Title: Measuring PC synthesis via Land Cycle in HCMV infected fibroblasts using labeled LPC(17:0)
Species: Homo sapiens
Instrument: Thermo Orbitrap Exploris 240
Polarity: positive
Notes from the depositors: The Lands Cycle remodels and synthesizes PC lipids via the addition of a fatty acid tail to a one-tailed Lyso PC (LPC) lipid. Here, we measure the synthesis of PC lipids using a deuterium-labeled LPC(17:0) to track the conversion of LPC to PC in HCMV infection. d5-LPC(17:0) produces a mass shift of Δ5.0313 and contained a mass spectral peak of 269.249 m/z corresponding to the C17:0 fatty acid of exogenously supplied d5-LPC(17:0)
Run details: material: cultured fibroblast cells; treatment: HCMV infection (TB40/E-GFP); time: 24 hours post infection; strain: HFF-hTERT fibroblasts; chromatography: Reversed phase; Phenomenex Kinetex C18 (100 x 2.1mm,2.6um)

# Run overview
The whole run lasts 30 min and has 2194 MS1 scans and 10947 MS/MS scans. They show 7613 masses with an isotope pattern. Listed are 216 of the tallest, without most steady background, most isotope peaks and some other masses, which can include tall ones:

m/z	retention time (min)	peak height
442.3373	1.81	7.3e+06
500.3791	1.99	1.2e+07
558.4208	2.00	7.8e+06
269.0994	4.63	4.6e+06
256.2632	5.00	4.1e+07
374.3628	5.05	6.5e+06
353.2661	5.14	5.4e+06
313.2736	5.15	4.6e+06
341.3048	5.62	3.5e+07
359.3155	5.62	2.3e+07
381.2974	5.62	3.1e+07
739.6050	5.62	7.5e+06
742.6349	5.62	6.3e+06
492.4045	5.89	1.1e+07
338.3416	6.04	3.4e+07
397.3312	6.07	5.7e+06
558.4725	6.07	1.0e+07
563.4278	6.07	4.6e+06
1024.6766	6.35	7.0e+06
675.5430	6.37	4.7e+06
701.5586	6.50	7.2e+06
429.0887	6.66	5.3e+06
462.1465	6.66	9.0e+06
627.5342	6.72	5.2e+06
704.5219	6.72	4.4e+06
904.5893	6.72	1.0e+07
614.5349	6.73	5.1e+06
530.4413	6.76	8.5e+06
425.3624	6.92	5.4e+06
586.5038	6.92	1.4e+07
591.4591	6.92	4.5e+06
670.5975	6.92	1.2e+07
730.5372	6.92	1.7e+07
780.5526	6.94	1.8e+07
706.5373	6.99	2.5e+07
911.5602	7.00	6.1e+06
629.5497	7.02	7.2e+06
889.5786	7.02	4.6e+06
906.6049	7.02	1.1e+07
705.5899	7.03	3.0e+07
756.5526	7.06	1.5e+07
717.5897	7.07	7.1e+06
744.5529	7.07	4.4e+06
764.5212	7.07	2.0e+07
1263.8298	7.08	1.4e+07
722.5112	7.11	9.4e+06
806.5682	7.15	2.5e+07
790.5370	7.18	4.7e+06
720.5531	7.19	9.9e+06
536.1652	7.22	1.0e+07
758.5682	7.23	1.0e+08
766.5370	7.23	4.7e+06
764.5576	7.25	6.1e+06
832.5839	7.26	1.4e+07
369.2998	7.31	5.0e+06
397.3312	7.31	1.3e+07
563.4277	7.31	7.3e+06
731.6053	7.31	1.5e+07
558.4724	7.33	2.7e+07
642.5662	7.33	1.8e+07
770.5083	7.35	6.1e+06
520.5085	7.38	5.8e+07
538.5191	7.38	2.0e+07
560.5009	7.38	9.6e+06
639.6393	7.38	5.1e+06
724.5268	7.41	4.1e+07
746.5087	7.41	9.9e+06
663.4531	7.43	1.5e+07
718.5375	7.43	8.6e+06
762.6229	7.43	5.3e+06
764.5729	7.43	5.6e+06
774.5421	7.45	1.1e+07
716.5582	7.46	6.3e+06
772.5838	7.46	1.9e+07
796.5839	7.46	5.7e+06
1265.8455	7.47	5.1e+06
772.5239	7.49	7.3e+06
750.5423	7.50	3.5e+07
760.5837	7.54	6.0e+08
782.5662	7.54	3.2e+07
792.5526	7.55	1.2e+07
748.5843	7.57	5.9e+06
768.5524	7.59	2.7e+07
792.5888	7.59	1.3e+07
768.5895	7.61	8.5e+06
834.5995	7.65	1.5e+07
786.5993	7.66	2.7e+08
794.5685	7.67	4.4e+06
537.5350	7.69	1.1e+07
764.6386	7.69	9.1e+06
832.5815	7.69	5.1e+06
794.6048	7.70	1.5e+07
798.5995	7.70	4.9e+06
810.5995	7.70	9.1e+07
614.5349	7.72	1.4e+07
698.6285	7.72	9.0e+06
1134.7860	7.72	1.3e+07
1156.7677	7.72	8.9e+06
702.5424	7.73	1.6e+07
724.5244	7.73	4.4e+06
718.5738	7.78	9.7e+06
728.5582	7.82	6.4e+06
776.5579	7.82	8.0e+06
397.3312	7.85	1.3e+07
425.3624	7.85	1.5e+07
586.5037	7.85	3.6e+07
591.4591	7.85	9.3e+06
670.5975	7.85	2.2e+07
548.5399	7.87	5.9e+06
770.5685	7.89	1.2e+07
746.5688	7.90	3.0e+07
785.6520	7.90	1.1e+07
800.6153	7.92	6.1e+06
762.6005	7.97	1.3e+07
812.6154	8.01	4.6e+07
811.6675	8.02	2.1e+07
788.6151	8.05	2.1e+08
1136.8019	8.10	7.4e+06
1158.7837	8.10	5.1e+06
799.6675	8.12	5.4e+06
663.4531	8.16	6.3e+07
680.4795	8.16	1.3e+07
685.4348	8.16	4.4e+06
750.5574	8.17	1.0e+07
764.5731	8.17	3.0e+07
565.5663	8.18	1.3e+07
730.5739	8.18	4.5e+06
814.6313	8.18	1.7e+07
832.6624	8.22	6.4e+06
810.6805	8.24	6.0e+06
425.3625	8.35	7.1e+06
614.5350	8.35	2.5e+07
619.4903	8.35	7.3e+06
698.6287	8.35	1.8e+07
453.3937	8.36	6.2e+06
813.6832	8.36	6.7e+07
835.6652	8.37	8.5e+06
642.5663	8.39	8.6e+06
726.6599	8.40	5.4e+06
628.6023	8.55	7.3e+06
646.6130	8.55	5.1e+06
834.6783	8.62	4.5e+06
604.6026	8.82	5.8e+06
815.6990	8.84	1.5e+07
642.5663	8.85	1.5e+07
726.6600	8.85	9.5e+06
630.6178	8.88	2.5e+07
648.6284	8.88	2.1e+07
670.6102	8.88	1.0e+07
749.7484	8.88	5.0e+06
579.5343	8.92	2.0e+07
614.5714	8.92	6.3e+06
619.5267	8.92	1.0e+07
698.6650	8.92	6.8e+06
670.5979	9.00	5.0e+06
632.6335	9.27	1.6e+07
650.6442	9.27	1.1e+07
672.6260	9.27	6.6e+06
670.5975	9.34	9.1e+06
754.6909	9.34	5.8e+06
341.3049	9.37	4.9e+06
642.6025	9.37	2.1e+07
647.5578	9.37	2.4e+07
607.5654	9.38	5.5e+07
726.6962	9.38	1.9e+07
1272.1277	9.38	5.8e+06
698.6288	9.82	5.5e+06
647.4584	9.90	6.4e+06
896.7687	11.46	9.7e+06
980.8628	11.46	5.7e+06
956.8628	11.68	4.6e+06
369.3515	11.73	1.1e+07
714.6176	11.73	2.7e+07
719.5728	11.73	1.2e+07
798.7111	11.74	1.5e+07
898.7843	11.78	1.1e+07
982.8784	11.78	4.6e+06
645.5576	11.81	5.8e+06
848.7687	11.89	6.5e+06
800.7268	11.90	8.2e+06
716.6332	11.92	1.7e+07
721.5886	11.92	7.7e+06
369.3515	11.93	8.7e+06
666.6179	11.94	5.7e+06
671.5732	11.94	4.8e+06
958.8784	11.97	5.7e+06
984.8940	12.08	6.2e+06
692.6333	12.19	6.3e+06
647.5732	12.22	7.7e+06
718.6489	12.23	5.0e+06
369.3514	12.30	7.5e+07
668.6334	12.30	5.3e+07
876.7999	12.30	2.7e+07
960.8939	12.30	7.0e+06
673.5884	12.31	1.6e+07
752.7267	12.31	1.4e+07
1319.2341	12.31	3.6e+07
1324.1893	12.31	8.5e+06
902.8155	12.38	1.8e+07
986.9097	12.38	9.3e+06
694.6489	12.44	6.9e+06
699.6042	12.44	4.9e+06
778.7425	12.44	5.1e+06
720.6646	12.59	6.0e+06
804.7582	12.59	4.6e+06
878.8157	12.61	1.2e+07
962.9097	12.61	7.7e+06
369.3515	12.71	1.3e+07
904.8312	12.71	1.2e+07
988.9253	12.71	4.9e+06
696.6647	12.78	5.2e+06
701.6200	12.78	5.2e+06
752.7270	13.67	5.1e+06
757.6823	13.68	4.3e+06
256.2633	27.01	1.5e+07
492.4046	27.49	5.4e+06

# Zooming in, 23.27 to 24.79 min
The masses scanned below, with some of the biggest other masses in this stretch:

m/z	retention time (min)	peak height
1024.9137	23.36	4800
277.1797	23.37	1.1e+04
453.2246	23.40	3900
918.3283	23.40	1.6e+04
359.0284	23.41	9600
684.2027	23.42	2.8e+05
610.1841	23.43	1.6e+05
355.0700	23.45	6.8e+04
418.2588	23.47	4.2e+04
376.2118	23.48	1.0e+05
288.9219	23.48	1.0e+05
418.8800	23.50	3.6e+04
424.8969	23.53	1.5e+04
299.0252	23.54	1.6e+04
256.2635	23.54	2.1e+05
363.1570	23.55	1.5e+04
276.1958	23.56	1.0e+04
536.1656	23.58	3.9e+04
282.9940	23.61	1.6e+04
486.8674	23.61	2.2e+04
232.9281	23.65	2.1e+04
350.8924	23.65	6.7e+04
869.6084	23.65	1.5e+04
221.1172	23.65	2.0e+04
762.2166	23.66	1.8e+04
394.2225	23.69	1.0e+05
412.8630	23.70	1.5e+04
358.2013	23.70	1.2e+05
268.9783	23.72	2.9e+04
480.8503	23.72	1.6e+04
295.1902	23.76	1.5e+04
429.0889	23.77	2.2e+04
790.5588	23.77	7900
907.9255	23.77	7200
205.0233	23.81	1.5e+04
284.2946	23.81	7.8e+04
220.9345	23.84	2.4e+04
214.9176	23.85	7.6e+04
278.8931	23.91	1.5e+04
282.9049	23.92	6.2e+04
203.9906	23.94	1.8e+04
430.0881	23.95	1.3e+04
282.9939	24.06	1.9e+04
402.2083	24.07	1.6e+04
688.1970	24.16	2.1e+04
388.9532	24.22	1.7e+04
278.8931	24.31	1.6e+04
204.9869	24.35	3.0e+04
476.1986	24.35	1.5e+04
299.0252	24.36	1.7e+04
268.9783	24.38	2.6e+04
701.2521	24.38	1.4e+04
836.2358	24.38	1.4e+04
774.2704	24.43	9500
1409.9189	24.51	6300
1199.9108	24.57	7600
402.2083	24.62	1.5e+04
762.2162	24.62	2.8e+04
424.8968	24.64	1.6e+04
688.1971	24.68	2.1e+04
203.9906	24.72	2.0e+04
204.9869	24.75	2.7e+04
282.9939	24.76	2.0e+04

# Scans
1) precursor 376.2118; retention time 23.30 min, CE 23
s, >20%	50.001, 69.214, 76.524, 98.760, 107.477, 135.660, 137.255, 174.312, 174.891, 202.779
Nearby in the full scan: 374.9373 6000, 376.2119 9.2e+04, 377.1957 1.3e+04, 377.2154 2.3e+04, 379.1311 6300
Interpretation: Tentative composition C21H30NO5+. Another ion of the same compound would help confirm this. Some main peaks are unassigned, so the spectrum may be mixed.

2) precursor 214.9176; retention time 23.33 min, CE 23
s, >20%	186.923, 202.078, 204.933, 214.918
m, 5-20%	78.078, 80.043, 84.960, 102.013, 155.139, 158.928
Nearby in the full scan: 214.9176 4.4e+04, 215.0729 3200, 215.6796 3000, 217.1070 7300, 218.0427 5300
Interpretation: Precursor loses CO to 186.923. Tentative composition C5HClNaO4S+. This scan alone may not settle the call.

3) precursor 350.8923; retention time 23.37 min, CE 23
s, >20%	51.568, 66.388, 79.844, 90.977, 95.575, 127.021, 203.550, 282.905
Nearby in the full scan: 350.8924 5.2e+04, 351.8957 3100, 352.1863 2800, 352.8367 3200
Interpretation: Reads as inorganic or metal-containing ion. This scan alone may not settle the call. Estimated probability 0.78.

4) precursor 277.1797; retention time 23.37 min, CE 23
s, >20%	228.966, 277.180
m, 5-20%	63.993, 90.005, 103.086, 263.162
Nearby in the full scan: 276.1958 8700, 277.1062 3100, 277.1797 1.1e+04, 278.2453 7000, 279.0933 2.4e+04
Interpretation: Tentative composition C17H25O3+. This scan alone may not settle the call.

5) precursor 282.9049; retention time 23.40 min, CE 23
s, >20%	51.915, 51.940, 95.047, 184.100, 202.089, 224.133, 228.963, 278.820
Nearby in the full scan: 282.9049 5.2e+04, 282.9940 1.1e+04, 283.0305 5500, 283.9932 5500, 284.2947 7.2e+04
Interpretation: Reads as inorganic or metal-containing ion. This scan alone may not settle the call. Estimated probability 0.78.

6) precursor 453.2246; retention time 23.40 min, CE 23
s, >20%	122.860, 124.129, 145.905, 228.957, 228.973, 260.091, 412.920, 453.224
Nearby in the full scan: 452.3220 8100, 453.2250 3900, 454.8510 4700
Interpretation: Tentative composition C25H34NaO6+.

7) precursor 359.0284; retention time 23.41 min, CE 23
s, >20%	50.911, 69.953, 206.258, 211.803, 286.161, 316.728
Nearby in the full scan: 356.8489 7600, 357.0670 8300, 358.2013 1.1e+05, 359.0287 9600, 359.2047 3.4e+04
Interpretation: Reads as inorganic or metal-containing ion. Estimated probability 0.65. The spectrum may be mixed.

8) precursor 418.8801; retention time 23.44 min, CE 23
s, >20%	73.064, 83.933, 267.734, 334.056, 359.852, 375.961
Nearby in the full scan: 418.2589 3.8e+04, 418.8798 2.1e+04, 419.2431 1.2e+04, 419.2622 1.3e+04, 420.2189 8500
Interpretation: Reads as inorganic or metal-containing ion. Estimated probability 0.65. The spectrum may be mixed.

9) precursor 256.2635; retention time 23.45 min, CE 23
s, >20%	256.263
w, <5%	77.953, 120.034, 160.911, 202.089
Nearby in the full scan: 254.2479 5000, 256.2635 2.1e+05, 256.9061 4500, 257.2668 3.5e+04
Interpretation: Tentative composition C16H34NO+.

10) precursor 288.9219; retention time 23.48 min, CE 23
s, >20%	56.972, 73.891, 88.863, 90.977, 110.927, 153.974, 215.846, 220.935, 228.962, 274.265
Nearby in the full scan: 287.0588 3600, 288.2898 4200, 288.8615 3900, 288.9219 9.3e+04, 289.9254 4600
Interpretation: Reads as inorganic or metal-containing ion. Estimated probability 0.65.

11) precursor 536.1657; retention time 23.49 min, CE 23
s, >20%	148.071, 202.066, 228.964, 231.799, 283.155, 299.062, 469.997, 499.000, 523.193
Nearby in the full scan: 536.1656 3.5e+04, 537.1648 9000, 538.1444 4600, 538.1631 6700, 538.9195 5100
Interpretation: Reads as siloxane background ion. This scan alone may not settle the call. Estimated probability 0.93.

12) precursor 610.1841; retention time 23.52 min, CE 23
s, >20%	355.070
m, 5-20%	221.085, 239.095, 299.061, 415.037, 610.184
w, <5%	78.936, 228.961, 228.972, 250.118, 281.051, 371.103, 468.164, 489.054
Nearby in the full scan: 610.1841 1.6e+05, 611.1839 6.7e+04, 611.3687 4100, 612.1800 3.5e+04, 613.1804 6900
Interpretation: Reads as siloxane background ion. Estimated probability 0.95.

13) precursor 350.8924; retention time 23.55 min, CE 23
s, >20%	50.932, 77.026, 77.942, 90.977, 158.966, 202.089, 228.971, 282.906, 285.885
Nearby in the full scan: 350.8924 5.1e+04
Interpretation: Reads as inorganic or metal-containing ion. Estimated probability 0.65.

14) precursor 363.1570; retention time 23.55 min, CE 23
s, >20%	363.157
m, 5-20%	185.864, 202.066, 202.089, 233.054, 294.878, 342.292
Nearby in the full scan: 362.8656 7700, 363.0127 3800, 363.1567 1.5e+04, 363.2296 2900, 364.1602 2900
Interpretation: Tentative composition C21H24NaO4+. Another ion of the same compound would help confirm this.

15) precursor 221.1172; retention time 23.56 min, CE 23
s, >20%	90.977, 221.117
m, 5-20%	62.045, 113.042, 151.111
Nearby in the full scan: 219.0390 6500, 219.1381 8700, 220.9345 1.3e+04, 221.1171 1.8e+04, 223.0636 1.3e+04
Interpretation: Tentative composition C13H17O3+. May be an in-source fragment.

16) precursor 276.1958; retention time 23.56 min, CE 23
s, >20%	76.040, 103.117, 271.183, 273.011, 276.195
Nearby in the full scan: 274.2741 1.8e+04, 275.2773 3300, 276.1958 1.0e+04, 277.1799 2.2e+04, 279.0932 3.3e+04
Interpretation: Tentative composition C17H26NO2+.

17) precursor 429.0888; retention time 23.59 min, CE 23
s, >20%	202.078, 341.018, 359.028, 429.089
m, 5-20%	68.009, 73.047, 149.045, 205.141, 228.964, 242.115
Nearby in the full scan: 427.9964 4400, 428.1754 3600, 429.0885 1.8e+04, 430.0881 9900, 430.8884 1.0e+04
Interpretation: Reads as siloxane background ion. Estimated probability 0.95.

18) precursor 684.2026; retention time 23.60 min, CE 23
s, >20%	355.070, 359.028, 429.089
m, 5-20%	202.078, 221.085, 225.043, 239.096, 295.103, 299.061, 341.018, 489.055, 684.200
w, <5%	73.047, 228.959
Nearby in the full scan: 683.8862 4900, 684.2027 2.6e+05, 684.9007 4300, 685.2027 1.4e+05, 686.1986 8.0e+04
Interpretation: Reads as siloxane background ion. Estimated probability 0.95.

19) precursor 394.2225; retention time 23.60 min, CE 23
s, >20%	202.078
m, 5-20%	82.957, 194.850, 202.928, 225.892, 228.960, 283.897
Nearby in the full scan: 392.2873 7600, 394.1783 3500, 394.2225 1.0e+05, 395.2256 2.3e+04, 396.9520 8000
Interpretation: Ranked ion formulas (unconfirmed): C21H32NO6+ 0.09. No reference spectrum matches.

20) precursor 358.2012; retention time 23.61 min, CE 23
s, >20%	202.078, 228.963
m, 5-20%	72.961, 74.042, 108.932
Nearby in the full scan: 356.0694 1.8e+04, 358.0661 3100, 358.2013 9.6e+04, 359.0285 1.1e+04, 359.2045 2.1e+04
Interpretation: Tentative composition C21H28NO4+. This scan alone may not settle the call. Some main peaks are unassigned, so the spectrum may be mixed.

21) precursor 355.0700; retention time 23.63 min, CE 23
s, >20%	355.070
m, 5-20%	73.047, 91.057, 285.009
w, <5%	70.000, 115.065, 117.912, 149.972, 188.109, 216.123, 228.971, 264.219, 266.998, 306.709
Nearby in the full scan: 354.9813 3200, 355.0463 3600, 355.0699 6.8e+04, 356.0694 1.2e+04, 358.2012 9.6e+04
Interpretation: Reads as siloxane background ion. Estimated probability 0.95.

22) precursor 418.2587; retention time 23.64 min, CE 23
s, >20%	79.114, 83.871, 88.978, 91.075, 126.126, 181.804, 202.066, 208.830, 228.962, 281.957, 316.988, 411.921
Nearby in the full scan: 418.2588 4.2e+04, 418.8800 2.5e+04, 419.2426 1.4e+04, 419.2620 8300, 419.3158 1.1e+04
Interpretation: Tentative composition C24H36NO5+. This scan alone may not settle the call. Some main peaks are unassigned, so the spectrum may be mixed.

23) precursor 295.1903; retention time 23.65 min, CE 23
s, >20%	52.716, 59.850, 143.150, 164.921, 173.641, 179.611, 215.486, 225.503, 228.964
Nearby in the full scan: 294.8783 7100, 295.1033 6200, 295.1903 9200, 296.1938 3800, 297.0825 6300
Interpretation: Tentative composition C17H27O4+. Some main peaks are unassigned, so the spectrum may be mixed. The spectrum may be mixed.

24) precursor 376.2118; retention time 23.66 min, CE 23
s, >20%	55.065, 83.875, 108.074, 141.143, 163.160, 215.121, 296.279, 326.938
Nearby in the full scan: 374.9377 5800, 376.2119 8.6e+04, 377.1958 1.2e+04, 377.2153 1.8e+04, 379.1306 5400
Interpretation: Tentative composition C21H30NO5+. Another ion of the same compound would help confirm this. Some main peaks are unassigned, so the spectrum may be mixed.

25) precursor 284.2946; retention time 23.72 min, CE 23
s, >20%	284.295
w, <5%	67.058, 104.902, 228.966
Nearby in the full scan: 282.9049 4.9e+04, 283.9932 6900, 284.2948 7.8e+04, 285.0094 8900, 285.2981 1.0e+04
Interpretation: Composition C18H38NO+; not identified further.

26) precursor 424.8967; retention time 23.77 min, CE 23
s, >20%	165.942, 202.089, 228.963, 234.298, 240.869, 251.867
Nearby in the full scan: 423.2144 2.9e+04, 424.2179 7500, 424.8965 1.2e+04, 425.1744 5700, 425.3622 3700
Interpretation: Reads as inorganic or metal-containing ion. Estimated probability 0.65. The spectrum may be mixed.

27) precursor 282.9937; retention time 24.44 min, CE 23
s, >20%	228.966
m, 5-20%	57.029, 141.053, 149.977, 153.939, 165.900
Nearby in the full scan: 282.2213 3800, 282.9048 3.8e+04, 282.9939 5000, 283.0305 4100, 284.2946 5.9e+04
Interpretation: Reads as inorganic or metal-containing ion. Estimated probability 0.65. The spectrum may be mixed.

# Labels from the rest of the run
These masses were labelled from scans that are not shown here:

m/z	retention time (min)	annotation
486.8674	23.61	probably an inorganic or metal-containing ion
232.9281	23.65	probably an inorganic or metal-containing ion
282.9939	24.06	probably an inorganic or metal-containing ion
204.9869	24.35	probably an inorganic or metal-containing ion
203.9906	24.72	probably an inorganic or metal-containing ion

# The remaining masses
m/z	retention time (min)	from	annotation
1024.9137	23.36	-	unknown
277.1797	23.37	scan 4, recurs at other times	tentatively C17H25O3+ (perhaps background, or a peak's tail)
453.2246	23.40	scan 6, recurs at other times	tentatively C25H34NaO6+ (perhaps background, or a peak's tail)
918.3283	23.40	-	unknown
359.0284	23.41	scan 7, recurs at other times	probably an inorganic or metal-containing ion (perhaps background, or a peak's tail)
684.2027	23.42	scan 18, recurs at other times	probably a siloxane background ion (perhaps background, or a peak's tail)
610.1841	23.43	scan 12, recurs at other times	probably a siloxane background ion (perhaps background, or a peak's tail)
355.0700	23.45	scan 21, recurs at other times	probably a siloxane background ion (perhaps background, or a peak's tail)
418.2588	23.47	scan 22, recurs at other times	tentatively C24H36NO5+ (the spectrum may be mixed) (perhaps background, or a peak's tail)
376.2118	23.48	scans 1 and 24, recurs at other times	tentatively C21H30NO5+ (the spectrum may be mixed) (perhaps background, or a peak's tail)
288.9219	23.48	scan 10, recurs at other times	probably an inorganic or metal-containing ion (perhaps background, or a peak's tail)
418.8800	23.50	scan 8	probably an inorganic or metal-containing ion
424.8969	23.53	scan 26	probably an inorganic or metal-containing ion
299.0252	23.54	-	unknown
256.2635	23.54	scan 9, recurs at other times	tentatively C16H34NO+ (perhaps background, or a peak's tail)
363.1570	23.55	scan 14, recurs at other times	tentatively C21H24NaO4+ (perhaps background, or a peak's tail)
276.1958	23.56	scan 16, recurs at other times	tentatively C17H26NO2+ (perhaps background, or a peak's tail)
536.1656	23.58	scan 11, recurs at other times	probably a siloxane background ion (perhaps background, or a peak's tail)
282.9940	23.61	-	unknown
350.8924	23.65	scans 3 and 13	probably an inorganic or metal-containing ion
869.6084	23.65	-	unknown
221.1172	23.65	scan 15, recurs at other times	tentatively C13H17O3+ (perhaps background, or a peak's tail)
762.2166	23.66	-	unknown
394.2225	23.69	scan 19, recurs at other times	unknown (perhaps background, or a peak's tail)
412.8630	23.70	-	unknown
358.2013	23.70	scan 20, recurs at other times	tentatively C21H28NO4+ (the spectrum may be mixed) (perhaps background, or a peak's tail)
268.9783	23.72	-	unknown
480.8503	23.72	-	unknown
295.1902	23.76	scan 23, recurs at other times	tentatively C17H27O4+ (the spectrum may be mixed) (perhaps background, or a peak's tail)
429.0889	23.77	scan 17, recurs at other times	probably a siloxane background ion (perhaps background, or a peak's tail)
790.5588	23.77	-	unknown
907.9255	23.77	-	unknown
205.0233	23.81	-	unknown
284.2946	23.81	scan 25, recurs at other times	probably C18H38NO+ (perhaps background, or a peak's tail)
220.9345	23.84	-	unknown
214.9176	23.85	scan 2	tentatively C5HClNaO4S+
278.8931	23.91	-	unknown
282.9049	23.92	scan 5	probably an inorganic or metal-containing ion
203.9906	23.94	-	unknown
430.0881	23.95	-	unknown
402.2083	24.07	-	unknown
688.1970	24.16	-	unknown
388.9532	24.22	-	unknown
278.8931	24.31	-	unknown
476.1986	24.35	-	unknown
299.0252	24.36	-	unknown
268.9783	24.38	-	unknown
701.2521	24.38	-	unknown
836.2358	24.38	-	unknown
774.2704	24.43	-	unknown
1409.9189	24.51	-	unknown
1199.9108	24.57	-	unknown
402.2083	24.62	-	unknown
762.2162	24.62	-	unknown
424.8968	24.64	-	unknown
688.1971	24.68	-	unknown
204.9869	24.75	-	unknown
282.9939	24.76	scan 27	probably an inorganic or metal-containing ion